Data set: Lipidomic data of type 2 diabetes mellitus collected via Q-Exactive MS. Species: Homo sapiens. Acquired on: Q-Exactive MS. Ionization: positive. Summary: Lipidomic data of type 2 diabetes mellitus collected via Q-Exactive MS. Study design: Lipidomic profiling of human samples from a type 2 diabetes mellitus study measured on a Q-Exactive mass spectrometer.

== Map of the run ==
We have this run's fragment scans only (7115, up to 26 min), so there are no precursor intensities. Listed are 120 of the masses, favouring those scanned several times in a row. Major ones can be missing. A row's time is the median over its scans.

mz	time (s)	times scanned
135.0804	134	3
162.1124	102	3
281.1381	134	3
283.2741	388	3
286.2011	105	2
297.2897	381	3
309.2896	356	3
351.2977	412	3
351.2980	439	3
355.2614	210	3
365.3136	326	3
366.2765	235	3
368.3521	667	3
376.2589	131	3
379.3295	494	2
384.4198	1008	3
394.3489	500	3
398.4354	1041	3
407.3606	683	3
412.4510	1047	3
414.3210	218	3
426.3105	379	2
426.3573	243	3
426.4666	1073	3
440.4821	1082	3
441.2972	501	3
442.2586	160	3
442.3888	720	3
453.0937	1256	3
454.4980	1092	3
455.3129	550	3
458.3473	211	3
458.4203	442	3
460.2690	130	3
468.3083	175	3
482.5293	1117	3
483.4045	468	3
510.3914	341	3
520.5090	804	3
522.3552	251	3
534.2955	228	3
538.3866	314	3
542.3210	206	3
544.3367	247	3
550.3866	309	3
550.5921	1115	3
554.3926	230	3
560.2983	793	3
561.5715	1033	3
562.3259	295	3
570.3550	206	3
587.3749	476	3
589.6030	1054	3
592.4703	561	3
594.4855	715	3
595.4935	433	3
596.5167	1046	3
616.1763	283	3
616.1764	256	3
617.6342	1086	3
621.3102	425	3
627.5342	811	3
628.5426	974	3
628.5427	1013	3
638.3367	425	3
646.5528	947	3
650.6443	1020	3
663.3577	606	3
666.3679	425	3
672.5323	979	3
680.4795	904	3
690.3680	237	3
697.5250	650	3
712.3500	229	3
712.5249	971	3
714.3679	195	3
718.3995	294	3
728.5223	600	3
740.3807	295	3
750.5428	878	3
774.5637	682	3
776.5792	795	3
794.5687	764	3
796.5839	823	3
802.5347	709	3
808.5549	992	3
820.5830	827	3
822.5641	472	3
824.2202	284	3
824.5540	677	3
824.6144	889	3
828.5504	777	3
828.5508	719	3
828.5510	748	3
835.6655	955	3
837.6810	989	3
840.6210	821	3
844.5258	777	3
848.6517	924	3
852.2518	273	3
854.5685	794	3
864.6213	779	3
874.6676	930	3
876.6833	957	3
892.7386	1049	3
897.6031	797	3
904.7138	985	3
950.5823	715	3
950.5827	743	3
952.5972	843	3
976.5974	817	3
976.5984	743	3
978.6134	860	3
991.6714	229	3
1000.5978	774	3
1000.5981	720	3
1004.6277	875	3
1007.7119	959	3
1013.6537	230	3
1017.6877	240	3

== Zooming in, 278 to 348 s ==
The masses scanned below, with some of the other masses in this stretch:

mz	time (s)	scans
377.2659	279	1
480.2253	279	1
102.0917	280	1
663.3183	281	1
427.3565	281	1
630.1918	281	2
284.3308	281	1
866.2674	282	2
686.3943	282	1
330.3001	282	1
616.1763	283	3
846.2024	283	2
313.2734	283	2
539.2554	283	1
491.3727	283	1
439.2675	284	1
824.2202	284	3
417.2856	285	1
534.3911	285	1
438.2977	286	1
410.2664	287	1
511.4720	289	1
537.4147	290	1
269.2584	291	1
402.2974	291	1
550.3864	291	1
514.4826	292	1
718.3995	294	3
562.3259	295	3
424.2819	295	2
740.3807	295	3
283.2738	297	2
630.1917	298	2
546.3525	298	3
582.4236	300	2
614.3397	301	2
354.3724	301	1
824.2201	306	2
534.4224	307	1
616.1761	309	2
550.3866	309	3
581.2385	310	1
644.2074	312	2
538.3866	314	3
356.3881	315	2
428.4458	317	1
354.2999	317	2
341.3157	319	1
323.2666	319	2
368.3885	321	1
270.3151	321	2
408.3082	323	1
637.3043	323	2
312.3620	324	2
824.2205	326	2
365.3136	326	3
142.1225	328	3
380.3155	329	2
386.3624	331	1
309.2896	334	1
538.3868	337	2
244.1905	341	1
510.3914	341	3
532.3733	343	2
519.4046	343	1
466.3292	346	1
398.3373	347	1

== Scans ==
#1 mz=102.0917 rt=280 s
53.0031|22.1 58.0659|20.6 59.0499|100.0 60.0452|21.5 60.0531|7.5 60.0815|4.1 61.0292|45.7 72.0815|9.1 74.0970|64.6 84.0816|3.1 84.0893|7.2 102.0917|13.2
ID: Tentative composition C5H12NO+. May be an in-source fragment. Confidence 0.90.
Fragment ions: 58.0659: C3H8N+ (loss of C2H4O); 59.0499: C3H7O+ (loss of C2H5N); 60.0452: C2H6NO+ (loss of C3H6); 60.0815: C3H10N+ (loss of C2H2O); 72.0815: C4H10N+ (loss of CH2O); 74.0970: C4H12N+ (loss of CO); 102.0917: C5H12NO+ precursor

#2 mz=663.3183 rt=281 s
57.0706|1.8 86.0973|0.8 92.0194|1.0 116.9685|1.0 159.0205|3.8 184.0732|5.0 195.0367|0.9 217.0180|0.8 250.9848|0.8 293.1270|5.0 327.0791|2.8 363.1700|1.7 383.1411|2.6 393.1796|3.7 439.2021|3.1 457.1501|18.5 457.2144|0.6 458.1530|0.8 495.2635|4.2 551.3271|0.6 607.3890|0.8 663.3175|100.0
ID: Tentative composition C33H54NaO8P2+.

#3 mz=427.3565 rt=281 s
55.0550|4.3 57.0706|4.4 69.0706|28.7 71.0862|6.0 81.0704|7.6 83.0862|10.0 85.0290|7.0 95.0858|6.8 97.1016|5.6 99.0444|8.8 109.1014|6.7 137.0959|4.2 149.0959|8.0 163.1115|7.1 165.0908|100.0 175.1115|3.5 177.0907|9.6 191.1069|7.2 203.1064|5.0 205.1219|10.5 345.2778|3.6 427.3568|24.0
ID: [M+H]+ of C29H46O2; a weak lead is CC(C)=CCCC(C)=CCCC(C)CCCC1(C)CCc2c(C)c(O)c(C)c(C)c2O1 or something close to it. Confidence 0.51.
Fragment ions: 55.0550: C4H7+; 57.0706: C4H9+; 69.0706: C5H9+; 71.0862: C5H11+; 81.0704: C6H9+; 83.0862: C6H11+; 85.0290: C4H5O2+; 95.0858: C7H11+; 97.1016: C7H13+; 99.0444: C5H7O2+; 109.1014: C8H13+; 137.0959: C9H13O+; 149.0959: C10H13O+; 163.1115: C11H15O+; 165.0908: C10H13O2+; 177.0907: C11H13O2+; 191.1069: C12H15O2+; 203.1064: C13H15O2+; 205.1219: C13H17O2+; 427.3568: C29H47O2+ precursor
Structure candidates for C29H46O2 [M+H]+, most likely first: CC(C)=CCCC(C)=CCCC(C)CCCC1(C)CCc2c(C)c(O)c(C)c(C)c2O1: 0.42; not listed: 0.58

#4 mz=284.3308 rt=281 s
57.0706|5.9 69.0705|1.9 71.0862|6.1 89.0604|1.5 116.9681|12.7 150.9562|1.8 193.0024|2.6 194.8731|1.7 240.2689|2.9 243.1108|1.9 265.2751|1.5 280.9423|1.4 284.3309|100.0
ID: Small ions: 71.0862 C5H11+, 69.0705 C5H9+. No confident formula. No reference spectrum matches.

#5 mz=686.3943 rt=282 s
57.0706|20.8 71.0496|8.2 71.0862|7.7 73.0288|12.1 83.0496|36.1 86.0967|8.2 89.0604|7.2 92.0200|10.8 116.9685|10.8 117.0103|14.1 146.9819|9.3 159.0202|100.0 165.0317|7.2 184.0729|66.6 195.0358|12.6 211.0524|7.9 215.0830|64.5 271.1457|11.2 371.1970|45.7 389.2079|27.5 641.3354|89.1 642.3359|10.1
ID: Small ions: 89.0604 C4H9O2+, 86.0967 C5H12N+, 83.0496 C5H7O+, 73.0288 C3H5O2+, 71.0862 C5H11+, 71.0496 C4H7O+, 57.0706 C4H9+. No confident formula. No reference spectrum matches.

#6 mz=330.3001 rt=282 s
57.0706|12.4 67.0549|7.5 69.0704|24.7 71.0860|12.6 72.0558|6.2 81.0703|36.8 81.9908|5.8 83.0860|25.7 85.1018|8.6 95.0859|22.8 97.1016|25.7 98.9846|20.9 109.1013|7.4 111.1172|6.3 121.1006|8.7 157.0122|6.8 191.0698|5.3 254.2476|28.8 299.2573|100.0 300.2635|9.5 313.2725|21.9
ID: Composition C19H40NO3+; not identified further. Confidence 1.00.
Fragment ions: 57.0706: C4H9+; 67.0549: C5H7+; 69.0704: C5H9+; 71.0860: C5H11+; 81.0703: C6H9+; 83.0860: C6H11+; 85.1018: C6H13+; 95.0859: C7H11+; 97.1016: C7H13+; 109.1013: C8H13+; 111.1172: C8H15+; 121.1006: C9H13+; 254.2476: C16H32NO+ (loss of C3H8O2)

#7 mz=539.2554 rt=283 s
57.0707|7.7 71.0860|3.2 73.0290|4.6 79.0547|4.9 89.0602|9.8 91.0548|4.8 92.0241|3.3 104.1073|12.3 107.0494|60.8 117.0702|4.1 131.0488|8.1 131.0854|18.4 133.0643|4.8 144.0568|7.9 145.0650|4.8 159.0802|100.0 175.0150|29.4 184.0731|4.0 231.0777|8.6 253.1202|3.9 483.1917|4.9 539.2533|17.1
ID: Small ions: 131.0854 C10H11+, 107.0494 C7H7O+, 104.1073 C5H14NO+, 89.0602 C4H9O2+. No confident formula. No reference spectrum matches.

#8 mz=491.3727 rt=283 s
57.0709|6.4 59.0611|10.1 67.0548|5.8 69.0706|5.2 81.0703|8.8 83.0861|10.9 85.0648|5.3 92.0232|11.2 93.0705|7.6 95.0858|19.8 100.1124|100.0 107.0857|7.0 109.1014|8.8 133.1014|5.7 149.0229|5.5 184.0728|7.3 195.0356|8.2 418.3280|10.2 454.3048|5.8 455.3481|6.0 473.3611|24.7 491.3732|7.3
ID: Small ions: 133.1014 C10H13+, 109.1014 C8H13+, 107.0857 C8H11+, 100.1124 C6H14N+, 95.0858 C7H11+, 93.0705 C7H9+, 85.0648 C5H9O+, 83.0861 C6H11+, 81.0703 C6H9+, 67.0548 C5H7+. No confident formula. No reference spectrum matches.

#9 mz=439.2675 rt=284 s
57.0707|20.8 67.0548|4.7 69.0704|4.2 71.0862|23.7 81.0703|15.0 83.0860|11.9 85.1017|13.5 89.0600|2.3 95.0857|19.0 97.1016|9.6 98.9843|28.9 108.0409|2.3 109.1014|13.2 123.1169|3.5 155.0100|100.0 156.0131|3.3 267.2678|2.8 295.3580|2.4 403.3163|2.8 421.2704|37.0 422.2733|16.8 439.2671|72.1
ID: Small ions: 109.1014 C8H13+, 97.1016 C7H13+, 95.0857 C7H11+, 85.1017 C6H13+, 83.0860 C6H11+, 81.0703 C6H9+, 71.0862 C5H11+. No confident formula. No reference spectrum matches.

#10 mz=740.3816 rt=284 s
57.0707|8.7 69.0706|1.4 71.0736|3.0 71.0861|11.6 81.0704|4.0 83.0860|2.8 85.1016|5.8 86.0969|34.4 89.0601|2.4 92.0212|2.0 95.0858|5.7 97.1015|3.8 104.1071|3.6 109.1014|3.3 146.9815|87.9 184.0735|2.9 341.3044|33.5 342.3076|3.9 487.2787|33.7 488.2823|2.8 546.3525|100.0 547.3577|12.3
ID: Small ions: 95.0858 C7H11+, 86.0969 C5H12N+, 85.1016 C6H13+, 71.0861 C5H11+. No confident formula. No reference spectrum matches.

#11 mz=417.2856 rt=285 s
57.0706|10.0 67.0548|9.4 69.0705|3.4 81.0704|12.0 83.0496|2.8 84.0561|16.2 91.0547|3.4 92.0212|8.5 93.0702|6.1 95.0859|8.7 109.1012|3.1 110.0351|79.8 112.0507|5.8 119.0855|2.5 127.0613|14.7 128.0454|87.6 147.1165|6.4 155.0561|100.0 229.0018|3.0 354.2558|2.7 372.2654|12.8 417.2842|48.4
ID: Losses from the precursor: CH3NO to 372.2654. Small ions: 112.0507 C4H6N3O+, 110.0351 C4H4N3O+, 95.0859 C7H11+, 93.0702 C7H9+, 84.0561 C3H6N3+, 81.0704 C6H9+, 67.0548 C5H7+. No confident formula. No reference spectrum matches.

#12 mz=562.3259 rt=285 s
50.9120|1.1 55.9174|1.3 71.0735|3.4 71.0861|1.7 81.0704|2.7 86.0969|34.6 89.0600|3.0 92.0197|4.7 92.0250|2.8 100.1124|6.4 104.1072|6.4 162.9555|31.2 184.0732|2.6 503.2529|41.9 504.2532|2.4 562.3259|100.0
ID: Composition C26H54KNO7P+; not identified further. Confidence 0.99.
Fragment ions: 71.0861: C5H11+; 81.0704: C6H9+; 86.0969: C5H12N+; 100.1124: C6H14N+; 104.1072: C5H14NO+; 162.9555: C2H5KO4P+; 562.3259: C26H54KNO7P+ precursor

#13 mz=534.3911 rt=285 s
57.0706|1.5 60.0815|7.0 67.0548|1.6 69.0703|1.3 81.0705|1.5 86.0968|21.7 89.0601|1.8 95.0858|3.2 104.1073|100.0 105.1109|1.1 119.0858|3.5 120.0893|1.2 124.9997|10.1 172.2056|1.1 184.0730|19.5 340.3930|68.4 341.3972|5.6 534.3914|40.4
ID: Likely the lipid LPC O-20:2 (C28H56NO6P, [M+H]+). Confidence 0.87.
Fragment ions: 60.0815: C3H10N+; 86.0968: C5H12N+; 104.1073: C5H14NO+; 124.9997: C2H6O4P+; 184.0730: C5H15NO4P+; 534.3914: C28H57NO6P+ precursor

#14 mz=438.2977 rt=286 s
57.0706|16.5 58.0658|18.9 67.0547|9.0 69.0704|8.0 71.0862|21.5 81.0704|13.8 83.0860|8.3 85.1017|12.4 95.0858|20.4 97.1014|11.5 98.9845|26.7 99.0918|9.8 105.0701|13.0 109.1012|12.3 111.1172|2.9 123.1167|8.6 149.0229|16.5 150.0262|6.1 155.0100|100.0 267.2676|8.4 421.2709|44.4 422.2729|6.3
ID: Composition C21H45NO6P+; not identified further. Confidence 0.99.
Fragment ions: 57.0706: C4H9+; 67.0547: C5H7+; 69.0704: C5H9+; 71.0862: C5H11+; 81.0704: C6H9+; 83.0860: C6H11+; 85.1017: C6H13+; 95.0858: C7H11+; 97.1014: C7H13+; 98.9845: H4O4P+; 105.0701: C8H9+; 109.1012: C8H13+; 123.1167: C9H15+; 149.0229: C8H5O3+; 155.0100: C3H8O5P+; 421.2709: C21H42O6P+ (loss of NH3)
Structure candidates for C21H41O6P [M+NH4]+, most likely first: CPA(18:0/0:0), CCCCCCCCCCCCCCCCCC(=O)OCC1COP(=O)(O)O1: 0.45; CCCCCCCC=CCCCCCCCCC1OCC(COP(=O)(O)O)O1: 0.03; not listed: 0.52

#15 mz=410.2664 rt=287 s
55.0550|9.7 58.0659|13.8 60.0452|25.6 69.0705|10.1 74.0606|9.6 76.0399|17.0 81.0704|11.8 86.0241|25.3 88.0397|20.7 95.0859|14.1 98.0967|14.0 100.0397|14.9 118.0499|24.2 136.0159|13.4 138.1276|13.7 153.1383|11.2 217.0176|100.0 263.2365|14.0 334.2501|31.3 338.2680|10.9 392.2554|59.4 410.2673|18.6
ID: Small ions: 138.1276 C9H16N+, 118.0499 C4H8NO3+, 100.0397 C4H6NO2+, 98.0967 C6H12N+, 95.0859 C7H11+, 88.0397 C3H6NO2+, 86.0241 C3H4NO2+, 81.0704 C6H9+, 76.0399 C2H6NO2+, 74.0606 C3H8NO+, 69.0705 C5H9+. No confident formula. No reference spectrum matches.

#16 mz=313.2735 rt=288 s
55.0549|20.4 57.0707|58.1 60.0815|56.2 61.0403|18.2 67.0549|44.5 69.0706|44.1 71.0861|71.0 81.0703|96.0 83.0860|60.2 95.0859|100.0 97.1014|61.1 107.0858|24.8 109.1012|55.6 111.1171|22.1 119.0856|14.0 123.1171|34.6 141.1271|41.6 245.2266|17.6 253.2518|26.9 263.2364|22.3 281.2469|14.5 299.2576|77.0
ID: C19H37O3+; most likely C19H36O3 as [M+H]+. No structure assigned. Confidence 0.71.
Fragment ions: 55.0549: C4H7+; 57.0707: C4H9+; 67.0549: C5H7+; 69.0706: C5H9+; 71.0861: C5H11+; 81.0703: C6H9+; 83.0860: C6H11+; 95.0859: C7H11+; 97.1014: C7H13+; 107.0858: C8H11+; 109.1012: C8H13+; 111.1171: C8H15+; 119.0856: C9H11+; 123.1171: C9H15+; 141.1271: C9H17O+; 245.2266: C18H29+

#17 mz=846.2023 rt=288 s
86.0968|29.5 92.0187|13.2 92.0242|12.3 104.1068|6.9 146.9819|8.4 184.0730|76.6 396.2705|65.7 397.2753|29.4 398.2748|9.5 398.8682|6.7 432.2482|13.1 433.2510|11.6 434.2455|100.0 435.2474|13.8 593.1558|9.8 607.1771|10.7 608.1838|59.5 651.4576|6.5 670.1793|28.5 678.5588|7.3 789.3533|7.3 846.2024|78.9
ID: Small ions: 104.1068 C5H14NO+, 92.0242 C4H2N3+, 86.0968 C5H12N+. No confident formula. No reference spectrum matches.

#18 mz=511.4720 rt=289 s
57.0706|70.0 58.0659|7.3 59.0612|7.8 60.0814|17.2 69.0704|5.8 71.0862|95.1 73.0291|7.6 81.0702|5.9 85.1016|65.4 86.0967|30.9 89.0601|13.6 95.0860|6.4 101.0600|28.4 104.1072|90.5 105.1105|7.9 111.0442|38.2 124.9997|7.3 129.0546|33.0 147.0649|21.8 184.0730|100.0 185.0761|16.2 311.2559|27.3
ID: Small ions: 129.0546 C6H9O3+, 111.0442 C6H7O2+, 104.1072 C5H14NO+, 101.0600 C5H9O2+, 95.0860 C7H11+, 89.0601 C4H9O2+, 86.0967 C5H12N+, 85.1016 C6H13+, 81.0702 C6H9+, 73.0291 C3H5O2+, 71.0862 C5H11+, 69.0704 C5H9+, 60.0814 C3H10N+. Commonly read as 104.1072 (choline), though other structures fit. No confident formula. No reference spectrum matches.

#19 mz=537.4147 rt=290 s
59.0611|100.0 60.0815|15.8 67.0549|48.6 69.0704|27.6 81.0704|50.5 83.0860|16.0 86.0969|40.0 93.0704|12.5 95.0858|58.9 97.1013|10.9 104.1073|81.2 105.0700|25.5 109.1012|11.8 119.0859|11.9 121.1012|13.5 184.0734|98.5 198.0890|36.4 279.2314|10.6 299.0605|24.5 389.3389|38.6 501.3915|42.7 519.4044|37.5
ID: Small ions: 121.1012 C9H13+, 119.0859 C9H11+, 109.1012 C8H13+, 105.0700 C8H9+, 104.1073 C5H14NO+, 97.1013 C7H13+, 95.0858 C7H11+, 93.0704 C7H9+, 86.0969 C5H12N+, 83.0860 C6H11+, 81.0704 C6H9+, 69.0704 C5H9+, 67.0549 C5H7+. Commonly read as 104.1073 (choline), though other structures fit. No confident formula. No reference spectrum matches.

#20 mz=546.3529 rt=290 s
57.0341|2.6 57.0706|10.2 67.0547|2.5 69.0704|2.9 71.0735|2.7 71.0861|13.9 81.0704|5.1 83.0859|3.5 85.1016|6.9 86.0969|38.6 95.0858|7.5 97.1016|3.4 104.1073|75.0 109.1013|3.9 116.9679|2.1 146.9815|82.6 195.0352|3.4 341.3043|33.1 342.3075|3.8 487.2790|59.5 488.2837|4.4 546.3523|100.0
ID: C26H54NNaO7P+; most likely C26H54NO7P as [M+Na]+. No structure assigned. Confidence 0.99.
Fragment ions: 57.0706: C4H9+; 71.0861: C5H11+; 81.0704: C6H9+; 83.0859: C6H11+; 85.1016: C6H13+; 86.0969: C5H12N+; 95.0858: C7H11+; 97.1016: C7H13+; 104.1073: C5H14NO+; 109.1013: C8H13+; 146.9815: C2H5NaO4P+; 546.3523: C26H54NNaO7P+ precursor

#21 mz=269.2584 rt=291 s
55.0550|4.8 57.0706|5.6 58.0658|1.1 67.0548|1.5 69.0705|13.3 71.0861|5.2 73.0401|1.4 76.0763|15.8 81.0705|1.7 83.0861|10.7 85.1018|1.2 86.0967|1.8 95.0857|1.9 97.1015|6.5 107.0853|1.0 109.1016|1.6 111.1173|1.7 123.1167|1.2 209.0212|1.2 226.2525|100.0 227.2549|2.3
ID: Tentative composition C16H33N2O+. Confidence 0.66.
Fragment ions: 55.0550: C4H7+; 57.0706: C4H9+; 69.0705: C5H9+; 71.0861: C5H11+; 76.0763: C3H10NO+; 83.0861: C6H11+; 97.1015: C7H13+; 226.2525: C15H32N+ (loss of HNCO)

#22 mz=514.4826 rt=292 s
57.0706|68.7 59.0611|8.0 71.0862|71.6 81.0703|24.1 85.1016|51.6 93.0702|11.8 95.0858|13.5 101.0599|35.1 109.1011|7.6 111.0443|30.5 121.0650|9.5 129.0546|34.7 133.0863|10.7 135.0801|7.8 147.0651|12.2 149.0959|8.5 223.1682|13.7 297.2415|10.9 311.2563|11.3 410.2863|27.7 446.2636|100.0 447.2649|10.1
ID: Tentative composition C31H64NO4+. Confidence 0.55.
Fragment ions: 57.0706: C4H9+; 71.0862: C5H11+; 81.0703: C6H9+; 85.1016: C6H13+; 93.0702: C7H9+; 95.0858: C7H11+; 101.0599: C5H9O2+; 109.1011: C8H13+; 111.0443: C6H7O2+; 121.0650: C8H9O+; 129.0546: C6H9O3+; 135.0801: C9H11O+; 147.0651: C6H11O4+; 149.0959: C10H13O+

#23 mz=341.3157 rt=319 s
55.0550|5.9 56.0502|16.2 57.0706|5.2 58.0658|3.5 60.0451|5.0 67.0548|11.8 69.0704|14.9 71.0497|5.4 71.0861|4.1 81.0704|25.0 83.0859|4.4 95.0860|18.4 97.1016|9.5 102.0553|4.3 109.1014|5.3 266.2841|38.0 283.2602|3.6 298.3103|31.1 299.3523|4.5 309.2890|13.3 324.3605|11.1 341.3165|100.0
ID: Tentative composition C20H41N2O2+. Confidence 0.53.
Fragment ions: 55.0550: C4H7+; 56.0502: C3H6N+; 57.0706: C4H9+; 58.0658: C3H8N+; 60.0451: C2H6NO+; 67.0548: C5H7+; 69.0704: C5H9+; 71.0497: C4H7O+; 71.0861: C5H11+; 81.0704: C6H9+; 83.0859: C6H11+; 95.0860: C7H11+; 97.1016: C7H13+; 102.0553: C4H8NO2+; 109.1014: C8H13+; 266.2841: C18H36N+ (loss of C2H5NO2); 298.3103: C19H40NO+ (loss of HNCO); 341.3165: C20H41N2O2+ precursor

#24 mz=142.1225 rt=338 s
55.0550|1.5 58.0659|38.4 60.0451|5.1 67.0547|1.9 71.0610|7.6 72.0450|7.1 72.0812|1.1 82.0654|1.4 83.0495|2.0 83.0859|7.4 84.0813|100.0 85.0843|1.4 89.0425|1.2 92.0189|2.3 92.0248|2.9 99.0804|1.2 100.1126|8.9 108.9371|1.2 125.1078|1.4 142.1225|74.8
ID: C8H16NO+; most likely C8H15NO as [M+H]+. No structure assigned. Confidence 0.72.
Fragment ions: 58.0659: C3H8N+ (loss of C5H8O); 60.0451: C2H6NO+ (loss of C6H10); 72.0450: C3H6NO+ (loss of C5H10); 83.0859: C6H11+ (loss of C2H5NO); 84.0813: C5H10N+ (loss of C3H6O); 100.1126: C6H14N+ (loss of C2H2O); 142.1225: C8H16NO+ precursor

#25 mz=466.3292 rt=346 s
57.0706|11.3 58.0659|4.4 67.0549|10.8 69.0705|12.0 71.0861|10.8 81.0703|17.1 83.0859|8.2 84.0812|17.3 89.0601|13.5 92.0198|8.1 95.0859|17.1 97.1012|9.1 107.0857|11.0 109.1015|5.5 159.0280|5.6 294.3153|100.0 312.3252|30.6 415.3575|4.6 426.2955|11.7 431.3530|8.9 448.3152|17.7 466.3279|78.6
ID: C23H49NO6P+; most likely C23H48NO6P as [M+H]+. No structure assigned. Confidence 0.91.
Fragment ions: 57.0706: C4H9+; 58.0659: C3H8N+; 67.0549: C5H7+; 69.0705: C5H9+; 71.0861: C5H11+; 81.0703: C6H9+; 83.0859: C6H11+; 84.0812: C5H10N+; 95.0859: C7H11+; 97.1012: C7H13+; 107.0857: C8H11+; 109.1015: C8H13+; 294.3153: C20H40N+; 466.3279: C23H49NO6P+ precursor

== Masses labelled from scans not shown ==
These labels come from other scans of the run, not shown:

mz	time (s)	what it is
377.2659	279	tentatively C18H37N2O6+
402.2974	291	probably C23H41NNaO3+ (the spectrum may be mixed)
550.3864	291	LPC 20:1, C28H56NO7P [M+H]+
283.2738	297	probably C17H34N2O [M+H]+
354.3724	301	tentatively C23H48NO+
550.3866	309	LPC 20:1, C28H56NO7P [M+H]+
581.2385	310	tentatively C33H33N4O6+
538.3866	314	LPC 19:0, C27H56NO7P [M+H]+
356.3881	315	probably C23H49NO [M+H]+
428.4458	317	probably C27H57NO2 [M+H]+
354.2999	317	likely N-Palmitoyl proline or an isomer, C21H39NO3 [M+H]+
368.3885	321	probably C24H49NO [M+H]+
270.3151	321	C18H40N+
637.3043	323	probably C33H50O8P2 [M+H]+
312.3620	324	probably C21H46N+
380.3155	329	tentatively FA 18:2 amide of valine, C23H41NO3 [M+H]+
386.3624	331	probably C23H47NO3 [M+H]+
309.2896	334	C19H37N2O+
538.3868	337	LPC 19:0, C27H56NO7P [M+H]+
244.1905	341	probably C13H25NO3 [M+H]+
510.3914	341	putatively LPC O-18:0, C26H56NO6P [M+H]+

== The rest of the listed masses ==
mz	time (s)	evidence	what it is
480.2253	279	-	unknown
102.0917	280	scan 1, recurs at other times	tentatively C5H12NO+ (perhaps background, or a peak's tail)
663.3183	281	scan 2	tentatively C33H54NaO8P2+
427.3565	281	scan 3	tentatively CC(C)=CCCC(C)=CCCC(C)CCCC1(C)CCc2c(C)c(O)c(C)c(C)c2O1 or an isomer, C29H46O2 [M+H]+
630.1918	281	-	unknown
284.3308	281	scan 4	unknown
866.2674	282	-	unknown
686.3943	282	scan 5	unknown
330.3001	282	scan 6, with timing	probably [M+NH4]+ of the molecule that gives 313.2734 (C19H36O3)
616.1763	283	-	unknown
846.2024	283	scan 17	unknown
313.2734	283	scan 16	probably C19H36O3 [M+H]+
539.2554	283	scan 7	unknown
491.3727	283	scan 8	unknown
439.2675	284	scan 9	unknown
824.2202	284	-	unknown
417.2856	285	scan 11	unknown
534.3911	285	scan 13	likely LPC O-20:2, C28H56NO6P [M+H]+
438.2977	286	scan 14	C21H45NO6P+
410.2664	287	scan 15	unknown
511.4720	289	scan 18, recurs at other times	unknown (perhaps background, or a peak's tail)
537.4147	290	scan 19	unknown
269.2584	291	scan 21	tentatively C16H33N2O+
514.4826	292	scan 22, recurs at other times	tentatively C31H64NO4+ (perhaps background, or a peak's tail)
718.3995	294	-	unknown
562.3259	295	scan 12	C26H54KNO7P+
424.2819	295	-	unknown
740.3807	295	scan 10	unknown
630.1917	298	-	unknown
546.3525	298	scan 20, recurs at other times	probably C26H54NO7P [M+Na]+ (perhaps background, or a peak's tail)
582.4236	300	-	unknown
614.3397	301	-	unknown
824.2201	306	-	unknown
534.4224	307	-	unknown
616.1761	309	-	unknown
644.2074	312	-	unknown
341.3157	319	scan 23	tentatively C20H41N2O2+
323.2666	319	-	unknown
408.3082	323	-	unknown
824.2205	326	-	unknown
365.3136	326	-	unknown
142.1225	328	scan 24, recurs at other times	probably C8H15NO [M+H]+ (perhaps background, or a peak's tail)
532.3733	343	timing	probably [M+Na]+ of the molecule that gives 510.3914 (putatively LPC O-18:0)
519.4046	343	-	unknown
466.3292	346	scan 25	probably C23H48NO6P [M+H]+
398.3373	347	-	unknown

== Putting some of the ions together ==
- At 283 s, 2 masses probably come from one molecule, C19H36O3: 313.2734 [M+H]+ and 330.3001 [M+NH4]+.
- At 341 s, 2 masses probably come from one molecule, putatively LPC O-18:0 (C26H56NO6P): 510.3914 [M+H]+ and 532.3733 [M+Na]+.